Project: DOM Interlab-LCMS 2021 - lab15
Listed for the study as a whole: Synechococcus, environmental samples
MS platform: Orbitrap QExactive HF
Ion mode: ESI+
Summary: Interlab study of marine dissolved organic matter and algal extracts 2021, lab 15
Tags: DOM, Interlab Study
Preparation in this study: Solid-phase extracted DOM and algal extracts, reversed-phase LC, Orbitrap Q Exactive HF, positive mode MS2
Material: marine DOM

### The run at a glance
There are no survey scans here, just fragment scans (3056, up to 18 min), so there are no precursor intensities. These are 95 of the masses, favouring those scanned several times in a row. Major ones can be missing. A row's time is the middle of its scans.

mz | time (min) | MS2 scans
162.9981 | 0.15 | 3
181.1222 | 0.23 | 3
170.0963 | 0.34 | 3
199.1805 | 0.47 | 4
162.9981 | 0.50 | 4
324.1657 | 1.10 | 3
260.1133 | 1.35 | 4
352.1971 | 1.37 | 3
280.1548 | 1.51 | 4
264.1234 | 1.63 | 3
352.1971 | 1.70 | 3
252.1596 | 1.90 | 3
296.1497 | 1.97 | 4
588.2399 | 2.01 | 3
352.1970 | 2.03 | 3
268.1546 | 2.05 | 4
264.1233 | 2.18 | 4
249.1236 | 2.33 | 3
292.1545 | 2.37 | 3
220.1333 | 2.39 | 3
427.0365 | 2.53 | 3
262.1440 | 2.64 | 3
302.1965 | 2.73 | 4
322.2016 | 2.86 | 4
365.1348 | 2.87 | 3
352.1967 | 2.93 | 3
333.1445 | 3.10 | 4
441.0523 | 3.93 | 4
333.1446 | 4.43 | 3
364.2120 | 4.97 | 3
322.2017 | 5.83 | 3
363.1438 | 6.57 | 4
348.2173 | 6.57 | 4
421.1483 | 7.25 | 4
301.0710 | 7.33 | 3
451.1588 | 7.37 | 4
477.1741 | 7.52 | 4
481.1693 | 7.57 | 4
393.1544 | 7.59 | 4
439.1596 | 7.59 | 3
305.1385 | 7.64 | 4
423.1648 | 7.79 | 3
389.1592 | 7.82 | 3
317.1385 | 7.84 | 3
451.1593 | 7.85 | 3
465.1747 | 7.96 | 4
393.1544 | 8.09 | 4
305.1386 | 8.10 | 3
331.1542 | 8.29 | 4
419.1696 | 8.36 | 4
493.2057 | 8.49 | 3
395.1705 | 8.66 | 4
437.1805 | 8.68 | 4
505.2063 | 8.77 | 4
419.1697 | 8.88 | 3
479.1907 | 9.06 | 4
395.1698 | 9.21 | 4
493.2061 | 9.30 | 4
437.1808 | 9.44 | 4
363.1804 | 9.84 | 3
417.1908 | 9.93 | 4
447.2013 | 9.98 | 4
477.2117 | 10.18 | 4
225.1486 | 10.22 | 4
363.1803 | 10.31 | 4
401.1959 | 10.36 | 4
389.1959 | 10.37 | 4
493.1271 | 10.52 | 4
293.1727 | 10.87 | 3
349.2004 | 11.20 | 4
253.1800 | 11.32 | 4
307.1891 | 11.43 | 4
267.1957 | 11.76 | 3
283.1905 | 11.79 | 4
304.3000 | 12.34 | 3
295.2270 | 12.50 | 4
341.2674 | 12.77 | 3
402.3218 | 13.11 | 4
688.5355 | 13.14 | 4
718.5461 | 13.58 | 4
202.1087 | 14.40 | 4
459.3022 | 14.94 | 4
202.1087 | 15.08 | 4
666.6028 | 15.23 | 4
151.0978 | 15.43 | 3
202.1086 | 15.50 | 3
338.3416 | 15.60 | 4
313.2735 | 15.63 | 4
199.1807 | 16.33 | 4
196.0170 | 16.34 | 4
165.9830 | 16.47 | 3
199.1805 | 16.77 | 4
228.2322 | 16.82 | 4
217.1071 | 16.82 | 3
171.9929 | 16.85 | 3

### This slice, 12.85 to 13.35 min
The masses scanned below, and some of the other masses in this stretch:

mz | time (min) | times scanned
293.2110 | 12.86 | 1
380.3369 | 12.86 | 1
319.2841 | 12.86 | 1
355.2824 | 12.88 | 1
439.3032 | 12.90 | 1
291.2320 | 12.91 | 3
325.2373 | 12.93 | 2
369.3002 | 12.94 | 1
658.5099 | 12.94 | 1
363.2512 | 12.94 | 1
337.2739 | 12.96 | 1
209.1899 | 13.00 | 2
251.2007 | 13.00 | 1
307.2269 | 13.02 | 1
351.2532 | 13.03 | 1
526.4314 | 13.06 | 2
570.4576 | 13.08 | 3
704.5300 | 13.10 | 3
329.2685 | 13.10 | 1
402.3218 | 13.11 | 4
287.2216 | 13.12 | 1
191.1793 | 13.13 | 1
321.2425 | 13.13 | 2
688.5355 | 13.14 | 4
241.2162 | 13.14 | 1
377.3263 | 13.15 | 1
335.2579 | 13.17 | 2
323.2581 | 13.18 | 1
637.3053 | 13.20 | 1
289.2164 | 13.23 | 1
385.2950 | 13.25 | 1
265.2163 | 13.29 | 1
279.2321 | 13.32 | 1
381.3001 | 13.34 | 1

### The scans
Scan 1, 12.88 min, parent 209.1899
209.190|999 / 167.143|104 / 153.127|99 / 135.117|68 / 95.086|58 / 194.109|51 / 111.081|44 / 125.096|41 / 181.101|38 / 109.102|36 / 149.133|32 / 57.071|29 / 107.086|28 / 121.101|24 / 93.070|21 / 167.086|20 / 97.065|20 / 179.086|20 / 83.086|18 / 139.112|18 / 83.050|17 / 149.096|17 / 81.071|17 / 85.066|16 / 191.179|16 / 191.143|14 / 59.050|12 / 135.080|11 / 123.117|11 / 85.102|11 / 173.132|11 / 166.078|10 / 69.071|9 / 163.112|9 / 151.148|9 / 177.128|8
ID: Ion formula C14H25O+; adduct and structure open.
Annotated peaks:
- 57.071 C4H9+
- 59.050 C3H7O+
- 69.071 C5H9+
- 81.071 C6H9+
- 83.050 C5H7O+
- 83.086 C6H11+
- 85.066 C5H9O+
- 85.102 C6H13+
- 93.070 C7H9+
- 95.086 C7H11+
- 97.065 C6H9O+
- 107.086 C8H11+
- 109.102 C8H13+
- 111.081 C7H11O+ (loss of C7H14)
- 121.101 C9H13+ (loss of C5H12O)
- 123.117 C9H15+ (loss of C5H10O)
- 125.096 C8H13O+ (loss of C6H12)
- 135.117 C10H15+ (loss of C4H10O)
- 139.112 C9H15O+ (loss of C5H10)
- 149.133 C11H17+ (loss of C3H8O)
- 151.148 C11H19+ (loss of C3H6O)
- 153.127 C10H17O+ (loss of C4H8)
- 167.143 C11H19O+ (loss of C3H6)
- 209.190 precursor

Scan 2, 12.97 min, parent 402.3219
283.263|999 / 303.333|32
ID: Ion formula probably C22H44NO5+.
Annotated peaks:
- 283.263 C18H35O2+

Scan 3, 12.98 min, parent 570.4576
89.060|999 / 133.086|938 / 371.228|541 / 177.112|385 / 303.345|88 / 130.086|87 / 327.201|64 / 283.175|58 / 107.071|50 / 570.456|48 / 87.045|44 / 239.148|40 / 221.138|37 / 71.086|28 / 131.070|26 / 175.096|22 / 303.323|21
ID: Ion C29H64NO9+, likely [M+NH4]+ of C29H60O9; structure open. Likely class: Organooxygen compounds.
Annotated peaks:
- 87.045 C4H7O2+
- 89.060 C4H9O2+
- 107.071 C4H11O3+
- 133.086 C6H13O3+
- 177.112 C8H17O4+
- 283.175 C12H27O7+
- 327.201 C14H31O8+
- 371.228 C16H35O9+
- 570.456 precursor
Structure candidates for C29H60O9 [M+NH4]+, most likely first:
- 26% CCCCCCCCCCCC(C)OCCOCCOCCOCCOCCOCCOCCOCCO
- 14% CCCCCCCCCCCCCOCCOCCOCCOCCOCCOCCOCCOCCO
- 4% CCCCCCCCCCC(CC)OCCOCCOCCOCCOCCOCCOCCOCCO (in silico)
- 3% CCCCCCC(CCCCCC)OCCOCCOCCOCCOCCOCCOCCOCCO (in silico)
- 53% something else

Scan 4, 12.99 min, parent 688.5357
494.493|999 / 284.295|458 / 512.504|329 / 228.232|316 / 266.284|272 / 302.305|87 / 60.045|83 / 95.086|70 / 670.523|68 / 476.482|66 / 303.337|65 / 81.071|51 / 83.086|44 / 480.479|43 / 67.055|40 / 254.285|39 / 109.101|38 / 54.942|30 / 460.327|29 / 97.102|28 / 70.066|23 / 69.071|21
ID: Likely alpha-glucuronyl ceramide, CCCCCCCCCCCCCCCC(O)C(COC1OC(C(=O)O)C(O)C(O)C1O)NC(=O)CCCCCCCCCCCCC or a close isomer (C38H73NO9, [M+H]+).
Annotated peaks:
- 60.045 C2H6NO+
- 67.055 C5H7+
- 81.071 C6H9+
- 83.086 C6H11+
- 95.086 C7H11+
- 228.232 C14H30NO+
- 266.284 C18H36N+
- 284.295 C18H38NO+
- 302.305 C18H40NO2+
- 480.479 C31H62NO2+
- 494.493 C32H64NO2+
- 512.504 C32H66NO3+

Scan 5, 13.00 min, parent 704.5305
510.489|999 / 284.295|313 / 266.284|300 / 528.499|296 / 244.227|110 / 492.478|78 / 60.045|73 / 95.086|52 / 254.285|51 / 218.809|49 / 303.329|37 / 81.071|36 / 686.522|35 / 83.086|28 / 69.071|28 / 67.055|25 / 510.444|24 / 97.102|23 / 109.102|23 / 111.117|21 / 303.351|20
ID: Tentatively Alpha-Galactouronosylceramide II, CCCCCCCCCCCCCCCC(O)C(COC1OC(C(=O)O)C(O)C(O)C1O)NC(=O)C(O)CCCCCCCCCCCC or a related isomer (C38H73NO10, [M+H]+).
Annotated peaks:
- 60.045 C2H6NO+
- 95.086 C7H11+
- 244.227 C14H30NO2+
- 254.285 C17H36N+
- 266.284 C18H36N+
- 284.295 C18H38NO+
- 492.478 C32H62NO2+
- 510.489 C32H64NO3+
- 528.499 C32H66NO4+

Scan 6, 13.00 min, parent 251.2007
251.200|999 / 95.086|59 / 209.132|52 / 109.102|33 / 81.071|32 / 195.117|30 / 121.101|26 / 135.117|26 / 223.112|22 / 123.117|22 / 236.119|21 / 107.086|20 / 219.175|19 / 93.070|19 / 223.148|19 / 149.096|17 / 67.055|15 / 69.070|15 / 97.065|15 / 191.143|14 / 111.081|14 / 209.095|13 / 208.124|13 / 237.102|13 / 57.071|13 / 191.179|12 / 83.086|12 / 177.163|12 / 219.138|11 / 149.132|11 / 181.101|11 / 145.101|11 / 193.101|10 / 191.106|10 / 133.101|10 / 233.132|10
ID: Ion formula C16H27O2+; adduct and structure open.
Annotated peaks:
- 57.071 C4H9+
- 67.055 C5H7+
- 69.070 C5H9+
- 81.071 C6H9+
- 83.086 C6H11+
- 93.070 C7H9+
- 95.086 C7H11+
- 97.065 C6H9O+
- 107.086 C8H11+
- 109.102 C8H13+
- 111.081 C7H11O+
- 121.101 C9H13+
- 123.117 C9H15+
- 133.101 C10H13+
- 135.117 C10H15+
- 149.096 C10H13O+
- 149.132 C11H17+
- 219.175 C15H23O+ (loss of CH4O)
- 251.200 precursor

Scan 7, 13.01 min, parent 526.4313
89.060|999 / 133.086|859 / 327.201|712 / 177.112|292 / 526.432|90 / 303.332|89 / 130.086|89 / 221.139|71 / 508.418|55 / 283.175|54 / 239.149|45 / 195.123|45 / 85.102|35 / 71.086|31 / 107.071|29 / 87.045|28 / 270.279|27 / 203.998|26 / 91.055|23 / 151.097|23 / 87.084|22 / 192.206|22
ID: Ion C27H60NO8+, likely [M+NH4]+ of C27H56O8; structure open.
Annotated peaks:
- 195.123 C8H19O5+
- 239.149 C10H23O6+
- 283.175 C12H27O7+
- 327.201 C14H31O8+
- 526.432 precursor
Structure candidates for C27H56O8 [M+NH4]+, most likely first:
- 19% CCCCCCCCCCCCCOCCOCCOCCOCCOCCOCCOCCO
- 10% CCCCCCCCCCCC(C)OCCOCCOCCOCCOCCOCCOCCO (in silico)
- 71% something else

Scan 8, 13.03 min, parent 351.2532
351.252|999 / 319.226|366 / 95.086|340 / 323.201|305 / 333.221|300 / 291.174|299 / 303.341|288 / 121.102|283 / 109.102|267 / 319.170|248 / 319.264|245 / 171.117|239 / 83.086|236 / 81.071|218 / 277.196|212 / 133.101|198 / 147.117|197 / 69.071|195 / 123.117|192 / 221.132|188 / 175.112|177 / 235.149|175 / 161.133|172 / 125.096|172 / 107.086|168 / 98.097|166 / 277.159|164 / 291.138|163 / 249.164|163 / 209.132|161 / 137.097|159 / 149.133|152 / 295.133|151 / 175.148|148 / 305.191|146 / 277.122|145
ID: Ion formula C21H35O4+; adduct and structure open.
Annotated peaks:
- 69.071 C5H9+
- 81.071 C6H9+
- 83.086 C6H11+
- 95.086 C7H11+
- 107.086 C8H11+
- 109.102 C8H13+
- 121.102 C9H13+
- 123.117 C9H15+
- 125.096 C8H13O+
- 133.101 C10H13+
- 137.097 C9H13O+
- 147.117 C11H15+
- 149.133 C11H17+
- 161.133 C12H17+
- 171.117 C13H15+
- 175.112 C12H15O+
- 175.148 C13H19+
- 235.149 C18H19+
- 249.164 C19H21+
- 351.252 precursor

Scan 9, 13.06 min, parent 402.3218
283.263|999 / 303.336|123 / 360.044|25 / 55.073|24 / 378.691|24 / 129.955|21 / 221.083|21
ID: Ion formula probably C22H44NO5+. A better scan would help confirm this.
Annotated peaks:
- 283.263 C18H35O2+

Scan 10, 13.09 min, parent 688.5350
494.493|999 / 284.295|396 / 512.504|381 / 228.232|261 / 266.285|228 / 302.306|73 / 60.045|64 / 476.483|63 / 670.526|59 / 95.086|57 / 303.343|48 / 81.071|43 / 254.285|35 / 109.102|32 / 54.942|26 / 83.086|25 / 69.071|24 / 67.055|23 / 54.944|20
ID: Likely alpha-glucuronyl ceramide, CCCCCCCCCCCCCCCC(O)C(COC1OC(C(=O)O)C(O)C(O)C1O)NC(=O)CCCCCCCCCCCCC or a close isomer (C38H73NO9, [M+H]+).
Annotated peaks:
- 60.045 C2H6NO+
- 81.071 C6H9+
- 95.086 C7H11+
- 228.232 C14H30NO+
- 266.285 C18H36N+
- 284.295 C18H38NO+
- 302.306 C18H40NO2+
- 476.483 C32H62NO+
- 494.493 C32H64NO2+
- 512.504 C32H66NO3+
- 670.526 C38H72NO8+ (loss of H2O)

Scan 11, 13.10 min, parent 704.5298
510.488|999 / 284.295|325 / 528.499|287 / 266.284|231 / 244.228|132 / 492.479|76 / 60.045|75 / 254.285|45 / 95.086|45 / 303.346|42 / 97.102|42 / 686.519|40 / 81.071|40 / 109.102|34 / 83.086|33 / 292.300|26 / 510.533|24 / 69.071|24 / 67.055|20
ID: Tentatively Alpha-Galactouronosylceramide II, CCCCCCCCCCCCCCCC(O)C(COC1OC(C(=O)O)C(O)C(O)C1O)NC(=O)C(O)CCCCCCCCCCCC or a related isomer (C38H73NO10, [M+H]+).
Annotated peaks:
- 60.045 C2H6NO+
- 95.086 C7H11+
- 97.102 C7H13+
- 244.228 C14H30NO2+
- 254.285 C17H36N+
- 266.284 C18H36N+
- 284.295 C18H38NO+
- 492.479 C32H62NO2+
- 510.488 C32H64NO3+
- 528.499 C32H66NO4+

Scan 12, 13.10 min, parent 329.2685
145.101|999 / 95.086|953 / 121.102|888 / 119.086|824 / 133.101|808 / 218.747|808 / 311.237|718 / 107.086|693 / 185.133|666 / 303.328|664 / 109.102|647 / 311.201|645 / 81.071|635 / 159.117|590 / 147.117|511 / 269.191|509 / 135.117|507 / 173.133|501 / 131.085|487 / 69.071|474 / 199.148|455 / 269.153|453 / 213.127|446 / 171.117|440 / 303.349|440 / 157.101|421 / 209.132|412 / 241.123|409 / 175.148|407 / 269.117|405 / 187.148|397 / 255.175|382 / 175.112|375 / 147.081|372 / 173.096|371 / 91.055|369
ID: Ion formula probably C19H37O4+.
Annotated peaks:
- 69.071 C5H9+
- 81.071 C6H9+
- 91.055 C7H7+
- 95.086 C7H11+
- 107.086 C8H11+
- 109.102 C8H13+
- 119.086 C9H11+
- 121.102 C9H13+
- 131.085 C10H11+
- 133.101 C10H13+
- 135.117 C10H15+
- 145.101 C11H13+
- 147.081 C10H11O+
- 147.117 C11H15+
- 157.101 C12H13+
- 159.117 C12H15+
- 171.117 C13H15+
- 173.133 C13H17+
- 175.112 C12H15O+
- 175.148 C13H19+

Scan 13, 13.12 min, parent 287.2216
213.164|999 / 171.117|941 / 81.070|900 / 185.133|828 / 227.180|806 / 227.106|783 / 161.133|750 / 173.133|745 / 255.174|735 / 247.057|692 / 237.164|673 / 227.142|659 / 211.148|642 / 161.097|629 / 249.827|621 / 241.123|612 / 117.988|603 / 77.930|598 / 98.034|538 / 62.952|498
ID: Ion formula probably C16H31O4+.

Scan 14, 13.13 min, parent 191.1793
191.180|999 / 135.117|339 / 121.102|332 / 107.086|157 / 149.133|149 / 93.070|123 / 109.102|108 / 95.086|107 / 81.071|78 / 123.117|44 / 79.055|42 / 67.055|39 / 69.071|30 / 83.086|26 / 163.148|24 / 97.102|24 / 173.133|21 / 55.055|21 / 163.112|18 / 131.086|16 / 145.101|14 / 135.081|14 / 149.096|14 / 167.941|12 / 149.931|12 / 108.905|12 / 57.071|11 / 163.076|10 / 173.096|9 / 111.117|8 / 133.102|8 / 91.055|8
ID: Ion formula C14H23+; adduct and structure open.
Annotated peaks:
- 55.055 C4H7+
- 67.055 C5H7+
- 69.071 C5H9+
- 79.055 C6H7+
- 81.071 C6H9+
- 83.086 C6H11+
- 93.070 C7H9+ (loss of C7H14)
- 95.086 C7H11+ (loss of C7H12)
- 97.102 C7H13+ (loss of C7H10)
- 107.086 C8H11+ (loss of C6H12)
- 109.102 C8H13+ (loss of C6H10)
- 121.102 C9H13+ (loss of C5H10)
- 123.117 C9H15+ (loss of C5H8)
- 135.117 C10H15+ (loss of C4H8)
- 149.133 C11H17+ (loss of C3H6)
- 163.148 C12H19+ (loss of C2H4)
- 191.180 precursor

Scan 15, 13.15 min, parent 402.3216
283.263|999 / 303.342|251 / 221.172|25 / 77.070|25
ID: Ion formula probably C22H44NO5+.
Annotated peaks:
- 283.263 C18H35O2+

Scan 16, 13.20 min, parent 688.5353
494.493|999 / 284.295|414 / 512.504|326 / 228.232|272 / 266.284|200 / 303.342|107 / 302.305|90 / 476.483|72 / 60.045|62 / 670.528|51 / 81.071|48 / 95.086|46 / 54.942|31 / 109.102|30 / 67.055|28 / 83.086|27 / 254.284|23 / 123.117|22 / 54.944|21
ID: Likely alpha-glucuronyl ceramide, CCCCCCCCCCCCCCCC(O)C(COC1OC(C(=O)O)C(O)C(O)C1O)NC(=O)CCCCCCCCCCCCC or a close isomer (C38H73NO9, [M+H]+). Likely class: Sphingolipids.
Annotated peaks:
- 60.045 C2H6NO+
- 81.071 C6H9+
- 95.086 C7H11+
- 228.232 C14H30NO+
- 266.284 C18H36N+
- 284.295 C18H38NO+
- 302.305 C18H40NO2+
- 476.483 C32H62NO+
- 494.493 C32H64NO2+
- 512.504 C32H66NO3+
- 670.528 C38H72NO8+ (loss of H2O)

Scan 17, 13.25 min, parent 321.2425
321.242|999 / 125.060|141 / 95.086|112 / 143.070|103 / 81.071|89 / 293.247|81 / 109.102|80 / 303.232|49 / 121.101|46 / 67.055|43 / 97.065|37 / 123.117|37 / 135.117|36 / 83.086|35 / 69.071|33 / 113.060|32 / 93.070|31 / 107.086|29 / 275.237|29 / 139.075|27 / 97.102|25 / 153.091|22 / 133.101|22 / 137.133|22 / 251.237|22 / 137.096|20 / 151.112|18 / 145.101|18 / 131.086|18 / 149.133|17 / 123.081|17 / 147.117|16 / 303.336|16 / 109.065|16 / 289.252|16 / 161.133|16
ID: Ion formula C20H33O3+; adduct and structure open.
Annotated peaks:
- 67.055 C5H7+
- 69.071 C5H9+
- 81.071 C6H9+
- 83.086 C6H11+
- 93.070 C7H9+
- 95.086 C7H11+
- 97.065 C6H9O+
- 97.102 C7H13+
- 107.086 C8H11+
- 109.065 C7H9O+
- 109.102 C8H13+
- 113.060 C6H9O2+
- 121.101 C9H13+
- 123.081 C8H11O+
- 123.117 C9H15+
- 125.060 C7H9O2+
- 131.086 C10H11+
- 133.101 C10H13+
- 135.117 C10H15+
- 137.096 C9H13O+
- 137.133 C10H17+
- 139.075 C8H11O2+
- 143.070 C7H11O3+
- 145.101 C11H13+
- 147.117 C11H15+
- 149.133 C11H17+
- 151.112 C10H15O+
- 153.091 C9H13O2+
- 161.133 C12H17+
- 251.237 C17H31O+ (loss of C3H2O2)
- 275.237 C19H31O+ (loss of CH2O2)
- 293.247 C19H33O2+ (loss of CO)
- 303.232 C20H31O2+ (loss of H2O)
- 321.242 precursor

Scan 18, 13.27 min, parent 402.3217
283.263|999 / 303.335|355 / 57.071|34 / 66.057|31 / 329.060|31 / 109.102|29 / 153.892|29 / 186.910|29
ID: Ion formula probably C22H44NO5+. A better scan would help confirm this.
Annotated peaks:
- 283.263 C18H35O2+

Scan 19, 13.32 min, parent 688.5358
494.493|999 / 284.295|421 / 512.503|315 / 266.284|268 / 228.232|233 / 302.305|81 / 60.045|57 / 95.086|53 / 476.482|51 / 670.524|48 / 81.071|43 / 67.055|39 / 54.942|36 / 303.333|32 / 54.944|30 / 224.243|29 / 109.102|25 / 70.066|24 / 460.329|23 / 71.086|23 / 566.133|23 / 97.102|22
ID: Likely alpha-glucuronyl ceramide, CCCCCCCCCCCCCCCC(O)C(COC1OC(C(=O)O)C(O)C(O)C1O)NC(=O)CCCCCCCCCCCCC or a close isomer (C38H73NO9, [M+H]+).
Annotated peaks:
- 60.045 C2H6NO+
- 81.071 C6H9+
- 95.086 C7H11+
- 228.232 C14H30NO+
- 284.295 C18H38NO+
- 476.482 C32H62NO+
- 494.493 C32H64NO2+

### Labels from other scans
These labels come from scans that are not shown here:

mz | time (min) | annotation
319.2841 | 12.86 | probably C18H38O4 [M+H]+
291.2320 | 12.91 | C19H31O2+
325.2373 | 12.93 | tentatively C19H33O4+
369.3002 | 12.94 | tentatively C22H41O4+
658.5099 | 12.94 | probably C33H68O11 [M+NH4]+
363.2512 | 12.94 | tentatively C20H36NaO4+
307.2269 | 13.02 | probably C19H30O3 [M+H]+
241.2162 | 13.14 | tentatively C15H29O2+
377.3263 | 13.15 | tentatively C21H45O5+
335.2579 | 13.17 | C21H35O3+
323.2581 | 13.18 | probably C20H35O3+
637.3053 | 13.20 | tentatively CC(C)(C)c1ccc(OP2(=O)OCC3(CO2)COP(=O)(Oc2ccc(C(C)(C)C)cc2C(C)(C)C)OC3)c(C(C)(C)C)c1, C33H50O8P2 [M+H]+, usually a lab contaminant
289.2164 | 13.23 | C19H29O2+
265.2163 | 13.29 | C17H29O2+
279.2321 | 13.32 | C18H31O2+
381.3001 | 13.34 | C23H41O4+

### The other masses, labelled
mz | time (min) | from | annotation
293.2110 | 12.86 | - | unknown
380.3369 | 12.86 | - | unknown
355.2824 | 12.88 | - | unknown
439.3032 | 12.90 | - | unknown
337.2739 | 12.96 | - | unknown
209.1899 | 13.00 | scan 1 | C14H25O+
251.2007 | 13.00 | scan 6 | C16H27O2+
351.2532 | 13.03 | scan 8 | C21H35O4+
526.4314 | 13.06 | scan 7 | probably C27H56O8 [M+NH4]+
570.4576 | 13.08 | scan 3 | probably C29H60O9 [M+NH4]+
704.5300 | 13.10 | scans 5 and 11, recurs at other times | tentatively Alpha-Galactouronosylceramide II or an isomer, C38H73NO10 [M+H]+ (perhaps background, or a peak's tail)
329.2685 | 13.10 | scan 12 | tentatively C19H37O4+
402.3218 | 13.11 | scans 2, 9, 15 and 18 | tentatively C22H44NO5+
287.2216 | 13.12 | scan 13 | tentatively C16H31O4+
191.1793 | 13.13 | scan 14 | C14H23+
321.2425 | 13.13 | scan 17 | C20H33O3+
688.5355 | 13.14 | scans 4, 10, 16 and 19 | likely alpha-glucuronyl ceramide or an isomer, C38H73NO9 [M+H]+
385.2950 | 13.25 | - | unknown